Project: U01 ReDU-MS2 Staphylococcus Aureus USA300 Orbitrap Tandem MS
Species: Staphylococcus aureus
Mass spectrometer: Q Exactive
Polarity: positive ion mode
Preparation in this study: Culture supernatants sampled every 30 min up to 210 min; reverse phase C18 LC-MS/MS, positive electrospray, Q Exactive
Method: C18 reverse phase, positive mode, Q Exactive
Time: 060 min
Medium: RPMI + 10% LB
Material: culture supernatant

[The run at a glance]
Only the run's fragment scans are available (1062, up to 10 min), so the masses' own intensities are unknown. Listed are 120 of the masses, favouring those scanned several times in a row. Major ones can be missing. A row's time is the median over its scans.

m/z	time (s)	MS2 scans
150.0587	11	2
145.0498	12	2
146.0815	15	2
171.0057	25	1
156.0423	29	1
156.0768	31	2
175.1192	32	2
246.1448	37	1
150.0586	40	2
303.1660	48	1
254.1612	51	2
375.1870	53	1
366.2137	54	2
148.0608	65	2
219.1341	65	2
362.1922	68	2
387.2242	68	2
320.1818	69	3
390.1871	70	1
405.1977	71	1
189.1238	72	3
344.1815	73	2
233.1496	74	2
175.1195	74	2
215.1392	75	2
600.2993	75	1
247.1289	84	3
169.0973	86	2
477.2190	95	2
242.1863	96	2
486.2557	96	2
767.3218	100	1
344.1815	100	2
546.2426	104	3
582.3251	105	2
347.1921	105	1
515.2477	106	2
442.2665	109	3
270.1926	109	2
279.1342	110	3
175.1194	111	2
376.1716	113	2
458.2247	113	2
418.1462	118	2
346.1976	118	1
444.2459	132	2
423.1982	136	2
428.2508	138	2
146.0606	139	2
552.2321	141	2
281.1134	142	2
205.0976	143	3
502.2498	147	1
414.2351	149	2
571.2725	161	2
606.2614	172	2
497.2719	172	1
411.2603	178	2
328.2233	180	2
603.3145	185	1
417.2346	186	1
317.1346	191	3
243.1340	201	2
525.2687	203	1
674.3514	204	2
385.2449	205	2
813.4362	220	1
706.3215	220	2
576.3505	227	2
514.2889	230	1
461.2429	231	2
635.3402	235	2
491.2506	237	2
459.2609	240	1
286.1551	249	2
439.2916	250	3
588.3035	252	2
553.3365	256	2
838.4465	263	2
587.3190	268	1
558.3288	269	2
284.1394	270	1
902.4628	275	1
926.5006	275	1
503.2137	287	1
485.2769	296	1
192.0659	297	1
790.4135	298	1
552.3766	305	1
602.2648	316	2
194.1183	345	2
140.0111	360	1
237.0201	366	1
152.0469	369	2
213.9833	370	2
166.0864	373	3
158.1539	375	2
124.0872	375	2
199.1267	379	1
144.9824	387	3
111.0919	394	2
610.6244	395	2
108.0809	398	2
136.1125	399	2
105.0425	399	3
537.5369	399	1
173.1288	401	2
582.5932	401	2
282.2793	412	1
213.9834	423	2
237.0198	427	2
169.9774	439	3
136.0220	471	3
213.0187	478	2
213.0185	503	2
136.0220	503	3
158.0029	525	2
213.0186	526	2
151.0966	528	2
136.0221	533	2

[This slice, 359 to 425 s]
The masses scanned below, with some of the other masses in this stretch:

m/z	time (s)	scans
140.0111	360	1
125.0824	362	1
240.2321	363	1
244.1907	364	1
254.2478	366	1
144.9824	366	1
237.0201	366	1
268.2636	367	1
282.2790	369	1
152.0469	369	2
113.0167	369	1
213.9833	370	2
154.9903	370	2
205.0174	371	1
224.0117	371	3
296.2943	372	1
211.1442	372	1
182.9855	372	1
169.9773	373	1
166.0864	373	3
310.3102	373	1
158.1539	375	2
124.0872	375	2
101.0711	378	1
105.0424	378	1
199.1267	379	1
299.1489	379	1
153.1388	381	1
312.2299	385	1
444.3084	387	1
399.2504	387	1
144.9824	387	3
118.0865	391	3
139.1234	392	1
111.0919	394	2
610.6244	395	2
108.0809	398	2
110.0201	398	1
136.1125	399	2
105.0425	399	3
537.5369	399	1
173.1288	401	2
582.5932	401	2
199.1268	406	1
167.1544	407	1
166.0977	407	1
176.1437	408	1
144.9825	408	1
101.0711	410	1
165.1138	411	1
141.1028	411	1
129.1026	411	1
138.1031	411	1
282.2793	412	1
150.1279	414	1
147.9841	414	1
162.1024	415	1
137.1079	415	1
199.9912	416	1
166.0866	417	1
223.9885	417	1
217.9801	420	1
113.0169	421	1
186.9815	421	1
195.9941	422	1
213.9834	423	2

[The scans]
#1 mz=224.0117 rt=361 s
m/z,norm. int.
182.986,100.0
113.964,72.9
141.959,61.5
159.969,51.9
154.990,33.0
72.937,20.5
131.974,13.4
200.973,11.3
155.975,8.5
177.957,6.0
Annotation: Reads as inorganic or metal-containing ion.

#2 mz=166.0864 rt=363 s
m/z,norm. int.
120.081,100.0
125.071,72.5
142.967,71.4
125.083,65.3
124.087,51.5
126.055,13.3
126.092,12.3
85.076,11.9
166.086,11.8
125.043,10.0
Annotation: C9H12NO2+; most likely C9H11NO2 as [M+H]+. No structure assigned.

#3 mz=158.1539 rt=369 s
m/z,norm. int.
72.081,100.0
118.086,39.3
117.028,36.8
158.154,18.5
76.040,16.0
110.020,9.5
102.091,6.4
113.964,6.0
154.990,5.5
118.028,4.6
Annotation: C9H20NO+; most likely C9H19NO as [M+H]+. No structure assigned.
Fragment ions:
  158.154 C9H20NO+ (precursor)
  102.091 C5H12NO+
  72.081 C4H10N+

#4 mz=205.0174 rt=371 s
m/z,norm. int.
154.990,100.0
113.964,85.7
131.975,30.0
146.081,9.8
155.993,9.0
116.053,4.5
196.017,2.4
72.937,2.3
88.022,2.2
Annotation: Reads as iron adduct ion (FeC7H9N4+).

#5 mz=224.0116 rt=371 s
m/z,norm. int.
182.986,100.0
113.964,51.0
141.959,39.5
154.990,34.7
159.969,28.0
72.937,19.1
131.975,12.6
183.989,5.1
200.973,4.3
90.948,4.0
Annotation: Reads as inorganic or metal-containing ion.

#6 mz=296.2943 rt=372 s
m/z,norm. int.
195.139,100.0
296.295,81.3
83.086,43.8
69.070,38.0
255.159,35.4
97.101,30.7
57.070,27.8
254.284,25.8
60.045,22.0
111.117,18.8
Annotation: Best ion formula, uncertain: C19H38NO+.
Fragment ions:
  296.295 C19H38NO+ (precursor)
  254.284 C17H36N+
  111.117 C8H15+
  97.101 C7H13+
  83.086 C6H11+
  69.070 C5H9+
  60.045 C2H6NO+
  57.070 C4H9+

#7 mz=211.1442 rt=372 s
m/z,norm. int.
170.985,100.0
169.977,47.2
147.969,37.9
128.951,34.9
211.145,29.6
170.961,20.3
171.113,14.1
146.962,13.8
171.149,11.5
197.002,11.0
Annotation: Best ion formula, uncertain: C11H19N2O2+. The call may need more than this one scan. Much of the strong signal is not assigned to this ion.

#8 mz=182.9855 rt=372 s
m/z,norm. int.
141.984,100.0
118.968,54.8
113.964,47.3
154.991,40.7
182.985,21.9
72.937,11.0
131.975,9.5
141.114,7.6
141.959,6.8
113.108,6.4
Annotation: Reads as inorganic or metal-containing ion.

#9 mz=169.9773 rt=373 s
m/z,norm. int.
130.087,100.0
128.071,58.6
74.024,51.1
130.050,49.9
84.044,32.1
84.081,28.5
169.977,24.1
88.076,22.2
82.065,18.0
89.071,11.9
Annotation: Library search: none. No confident formula. Fragments with one fitting formula: 74.024 C2H4NO2+.

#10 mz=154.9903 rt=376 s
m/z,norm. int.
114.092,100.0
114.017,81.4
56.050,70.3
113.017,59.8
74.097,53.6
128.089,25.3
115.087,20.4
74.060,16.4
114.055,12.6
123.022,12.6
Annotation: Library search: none. No confident formula.

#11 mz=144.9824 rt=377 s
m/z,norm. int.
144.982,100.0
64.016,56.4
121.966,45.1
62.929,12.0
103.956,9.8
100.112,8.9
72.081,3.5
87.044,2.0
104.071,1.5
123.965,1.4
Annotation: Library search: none. No confident formula.

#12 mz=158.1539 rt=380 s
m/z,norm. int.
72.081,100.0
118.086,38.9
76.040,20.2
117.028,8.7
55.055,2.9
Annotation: C9H20NO+; most likely C9H19NO as [M+H]+. No structure assigned.
Fragment ions:
  72.081 C4H10N+

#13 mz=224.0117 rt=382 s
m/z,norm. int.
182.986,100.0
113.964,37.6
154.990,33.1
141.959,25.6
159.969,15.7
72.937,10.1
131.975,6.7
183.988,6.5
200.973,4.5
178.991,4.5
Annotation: Reads as inorganic or metal-containing ion.

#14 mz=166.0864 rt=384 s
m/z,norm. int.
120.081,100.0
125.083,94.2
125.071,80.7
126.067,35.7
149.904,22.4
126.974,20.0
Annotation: C9H12NO2+; most likely C9H11NO2 as [M+H]+. No structure assigned.

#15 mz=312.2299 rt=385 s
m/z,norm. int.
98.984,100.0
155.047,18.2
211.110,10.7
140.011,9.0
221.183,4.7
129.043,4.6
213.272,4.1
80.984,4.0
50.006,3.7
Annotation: C14H35NO4P+; most likely C14H31O4P as [M+NH4]+. No structure assigned. Class: Organic phosphoric acids and derivatives.
Chance of each structure for C14H31O4P [M+NH4]+:
  dibutyl hexyl phosphate, CCCCCCOP(=O)(OCCCC)OCCCC (0.11)
  butyl ethyl octyl phosphate, CCCCCCCCOP(=O)(OCC)OCCCC (0.04)
  not listed (0.85)
Fragment ions:
  211.110 C8H20O4P+
  155.047 C4H12O4P+
  98.984 H4O4P+

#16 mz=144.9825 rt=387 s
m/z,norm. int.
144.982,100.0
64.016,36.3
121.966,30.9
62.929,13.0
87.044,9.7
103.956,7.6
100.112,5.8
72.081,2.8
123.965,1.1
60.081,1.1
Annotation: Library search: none. No confident formula.

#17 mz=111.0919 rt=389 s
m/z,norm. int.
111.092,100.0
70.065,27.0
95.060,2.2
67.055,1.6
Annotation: Composition C6H11N2+; not identified further. A better scan would help confirm this.
Fragment ions:
  111.092 C6H11N2+ (precursor)
  95.060 C5H7N2+
  70.065 C4H8N+
  67.055 C5H7+

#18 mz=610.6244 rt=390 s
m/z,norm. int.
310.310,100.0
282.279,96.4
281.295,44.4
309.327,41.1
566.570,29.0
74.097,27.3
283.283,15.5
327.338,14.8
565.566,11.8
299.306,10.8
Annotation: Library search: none. Candidate ion formulas, none certain: C38H80N3O2+, score 0.82. If right, neutral C38H79N3O2, [M+H]+. Under C38H80N3O2+: assigned ions: 565.566 C36H73N2O2+, 327.338 C20H43N2O+, 310.310 C20H40NO+, 309.327 C20H41N2+, 299.306 C18H39N2O+, 282.279 C18H36NO+, 281.295 C18H37N2+, 74.097 C4H12N+. Mass differences fit C2H7N to 565.566.

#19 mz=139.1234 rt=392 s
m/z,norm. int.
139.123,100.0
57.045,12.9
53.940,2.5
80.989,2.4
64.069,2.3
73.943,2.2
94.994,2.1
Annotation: Composition C8H15N2+; not identified further. A better scan would help confirm this.
Fragment ions:
  139.123 C8H15N2+ (precursor)
  57.045 C2H5N2+

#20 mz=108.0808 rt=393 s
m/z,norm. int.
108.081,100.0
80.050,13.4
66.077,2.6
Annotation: C7H10N+; most likely C7H9N as [M+H]+. No structure assigned. A better scan would help confirm this.
Chance of each structure:
  3-ethylpyridine, CCc1cccnc1 as [M+H]+ (0.26)
  1-ethylpyridin-1-ium, CC[n+]1ccccc1 as [M]+ (0.06)
  not listed (0.68)
Fragment ions:
  108.081 C7H10N+ (precursor)
  80.050 C5H6N+

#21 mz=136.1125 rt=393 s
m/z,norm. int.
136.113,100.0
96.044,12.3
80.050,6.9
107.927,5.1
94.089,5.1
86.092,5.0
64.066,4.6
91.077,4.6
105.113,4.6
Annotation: Composition C9H14N+; not identified further. A better scan would help confirm this.

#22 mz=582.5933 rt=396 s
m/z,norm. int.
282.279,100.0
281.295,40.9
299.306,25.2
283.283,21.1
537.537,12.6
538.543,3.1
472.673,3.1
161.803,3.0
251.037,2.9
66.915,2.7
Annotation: Likely N-[2-(hexadecanoylamino)ethyl]octadecanamide, CCCCCCCCCCCCCCCCCC(=O)NCCNC(=O)CCCCCCCCCCCCCCC or a close isomer (C36H72N2O2, [M+NH4]+).
Fragment ions:
  537.537 C34H69N2O2+
  299.306 C18H39N2O+
  282.279 C18H36NO+
  281.295 C18H37N2+

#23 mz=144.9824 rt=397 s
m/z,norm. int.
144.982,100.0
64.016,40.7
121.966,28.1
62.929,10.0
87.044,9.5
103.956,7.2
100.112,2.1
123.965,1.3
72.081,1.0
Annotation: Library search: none. No confident formula.

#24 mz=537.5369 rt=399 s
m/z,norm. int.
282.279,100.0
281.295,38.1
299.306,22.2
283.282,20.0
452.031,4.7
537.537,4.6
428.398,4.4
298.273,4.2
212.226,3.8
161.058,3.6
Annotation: Tentatively N-[2-(hexadecanoylamino)ethyl]hexadecanamide, CCCCCCCCCCCCCCCC(=O)NCCNC(=O)CCCCCCCCCCCCCCC or a related isomer (C34H68N2O2, [M+H]+).
Fragment ions:
  537.537 C34H69N2O2+ (precursor)
  299.306 C18H39N2O+
  282.279 C18H36NO+
  281.295 C18H37N2+

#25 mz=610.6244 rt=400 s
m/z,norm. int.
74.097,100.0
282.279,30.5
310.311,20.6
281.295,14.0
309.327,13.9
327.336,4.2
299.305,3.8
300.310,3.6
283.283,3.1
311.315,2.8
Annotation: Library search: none. Candidate ion formulas, none certain: C38H80N3O2+, score 0.57. If right, neutral C38H79N3O2, [M+H]+. Under C38H80N3O2+: fragments: 327.336 C20H43N2O+, 310.311 C20H40NO+, 309.327 C20H41N2+, 282.279 C18H36NO+, 281.295 C18H37N2+, 74.097 C4H12N+.

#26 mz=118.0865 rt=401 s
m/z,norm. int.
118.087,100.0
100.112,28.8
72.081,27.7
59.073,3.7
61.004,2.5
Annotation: Composition C5H12NO2+; not identified further. Class: Carboxylic acids and derivatives.
Fragment ions:
  118.087 C5H12NO2+ (precursor)
  72.081 C4H10N+

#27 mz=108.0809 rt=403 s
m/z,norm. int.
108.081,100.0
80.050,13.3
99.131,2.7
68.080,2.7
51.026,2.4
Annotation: Composition C7H10N+; not identified further.
Fragment ions:
  108.081 C7H10N+ (precursor)
  80.050 C5H6N+

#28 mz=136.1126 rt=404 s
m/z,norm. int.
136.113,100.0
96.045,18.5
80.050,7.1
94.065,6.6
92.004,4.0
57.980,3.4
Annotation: Best ion formula, uncertain: C9H14N+.

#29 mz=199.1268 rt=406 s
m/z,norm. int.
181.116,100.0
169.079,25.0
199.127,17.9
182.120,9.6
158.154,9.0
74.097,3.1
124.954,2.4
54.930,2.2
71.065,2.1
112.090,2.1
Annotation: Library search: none. No confident formula. Mass differences fit H2O to 181.116.

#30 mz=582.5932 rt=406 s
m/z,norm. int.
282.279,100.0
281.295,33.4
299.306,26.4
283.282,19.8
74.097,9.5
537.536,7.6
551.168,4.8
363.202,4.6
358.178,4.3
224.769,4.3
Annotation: Tentatively N-[2-(hexadecanoylamino)ethyl]octadecanamide, CCCCCCCCCCCCCCCCCC(=O)NCCNC(=O)CCCCCCCCCCCCCCC or a related isomer (C36H72N2O2, [M+NH4]+).
Fragment ions:
  537.536 C34H69N2O2+
  299.306 C18H39N2O+
  282.279 C18H36NO+
  281.295 C18H37N2+
  74.097 C4H12N+

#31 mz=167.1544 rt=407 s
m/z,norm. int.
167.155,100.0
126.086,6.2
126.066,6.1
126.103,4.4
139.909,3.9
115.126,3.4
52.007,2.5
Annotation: Best ion formula, uncertain: C10H19N2+.

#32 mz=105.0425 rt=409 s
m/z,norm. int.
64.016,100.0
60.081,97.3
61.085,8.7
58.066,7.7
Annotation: Best ion formula, uncertain: C4H6N2Na+. A better scan would help confirm this.
Fragment ions:
  64.016 C2H3NNa+

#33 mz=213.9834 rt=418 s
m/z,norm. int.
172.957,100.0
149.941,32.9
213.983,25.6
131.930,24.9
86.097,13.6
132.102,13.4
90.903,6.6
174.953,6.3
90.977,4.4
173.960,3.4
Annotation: Reads as inorganic or metal-containing ion.

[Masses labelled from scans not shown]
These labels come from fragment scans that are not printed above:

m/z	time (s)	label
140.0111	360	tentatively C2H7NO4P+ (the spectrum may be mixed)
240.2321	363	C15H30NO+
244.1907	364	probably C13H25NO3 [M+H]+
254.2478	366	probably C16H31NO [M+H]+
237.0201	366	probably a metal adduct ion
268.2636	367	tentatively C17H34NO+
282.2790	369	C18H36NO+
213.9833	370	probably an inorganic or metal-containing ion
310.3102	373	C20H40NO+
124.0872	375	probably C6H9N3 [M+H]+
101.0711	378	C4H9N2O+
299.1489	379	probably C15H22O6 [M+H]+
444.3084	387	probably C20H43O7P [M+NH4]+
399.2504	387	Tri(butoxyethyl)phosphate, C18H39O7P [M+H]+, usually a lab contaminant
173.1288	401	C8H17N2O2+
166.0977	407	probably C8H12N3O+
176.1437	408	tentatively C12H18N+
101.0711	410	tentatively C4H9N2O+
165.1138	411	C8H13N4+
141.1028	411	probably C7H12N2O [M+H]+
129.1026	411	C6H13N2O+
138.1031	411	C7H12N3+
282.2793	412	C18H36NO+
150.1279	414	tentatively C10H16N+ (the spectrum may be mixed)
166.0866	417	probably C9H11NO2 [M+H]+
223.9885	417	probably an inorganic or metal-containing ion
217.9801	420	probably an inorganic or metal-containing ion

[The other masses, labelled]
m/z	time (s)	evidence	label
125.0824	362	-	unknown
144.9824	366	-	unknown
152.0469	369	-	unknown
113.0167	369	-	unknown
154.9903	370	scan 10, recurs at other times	unknown (perhaps background, or a peak's tail)
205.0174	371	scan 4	probably an iron adduct ion
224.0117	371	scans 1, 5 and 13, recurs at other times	probably an inorganic or metal-containing ion (perhaps background, or a peak's tail)
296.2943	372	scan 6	tentatively C19H38NO+
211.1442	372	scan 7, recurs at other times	tentatively C11H19N2O2+ (the spectrum may be mixed) (perhaps background, or a peak's tail)
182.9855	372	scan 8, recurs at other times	probably an inorganic or metal-containing ion (perhaps background, or a peak's tail)
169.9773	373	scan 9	unknown
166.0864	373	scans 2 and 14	probably C9H11NO2 [M+H]+
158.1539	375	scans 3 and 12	probably C9H19NO [M+H]+
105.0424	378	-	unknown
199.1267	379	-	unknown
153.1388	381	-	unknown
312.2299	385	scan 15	probably C14H31O4P [M+NH4]+
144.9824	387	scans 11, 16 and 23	unknown
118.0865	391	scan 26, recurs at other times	C5H12NO2+ (perhaps background, or a peak's tail)
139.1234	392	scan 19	probably C8H15N2+
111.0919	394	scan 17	probably C6H11N2+
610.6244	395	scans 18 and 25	unknown
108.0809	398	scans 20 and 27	probably C7H9N [M+H]+
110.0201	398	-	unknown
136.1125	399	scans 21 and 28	probably C9H14N+
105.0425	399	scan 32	tentatively C4H6N2Na+
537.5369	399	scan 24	tentatively N-[2-(hexadecanoylamino)ethyl]hexadecanamide or an isomer, C34H68N2O2 [M+H]+, usually a lab contaminant
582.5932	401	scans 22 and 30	likely N-[2-(hexadecanoylamino)ethyl]octadecanamide or an isomer, C36H72N2O2 [M+NH4]+, usually a lab contaminant
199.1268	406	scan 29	unknown
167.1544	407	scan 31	tentatively C10H19N2+
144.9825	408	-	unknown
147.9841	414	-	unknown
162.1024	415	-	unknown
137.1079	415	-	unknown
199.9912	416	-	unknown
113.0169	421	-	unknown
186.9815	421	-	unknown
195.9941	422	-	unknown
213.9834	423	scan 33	probably an inorganic or metal-containing ion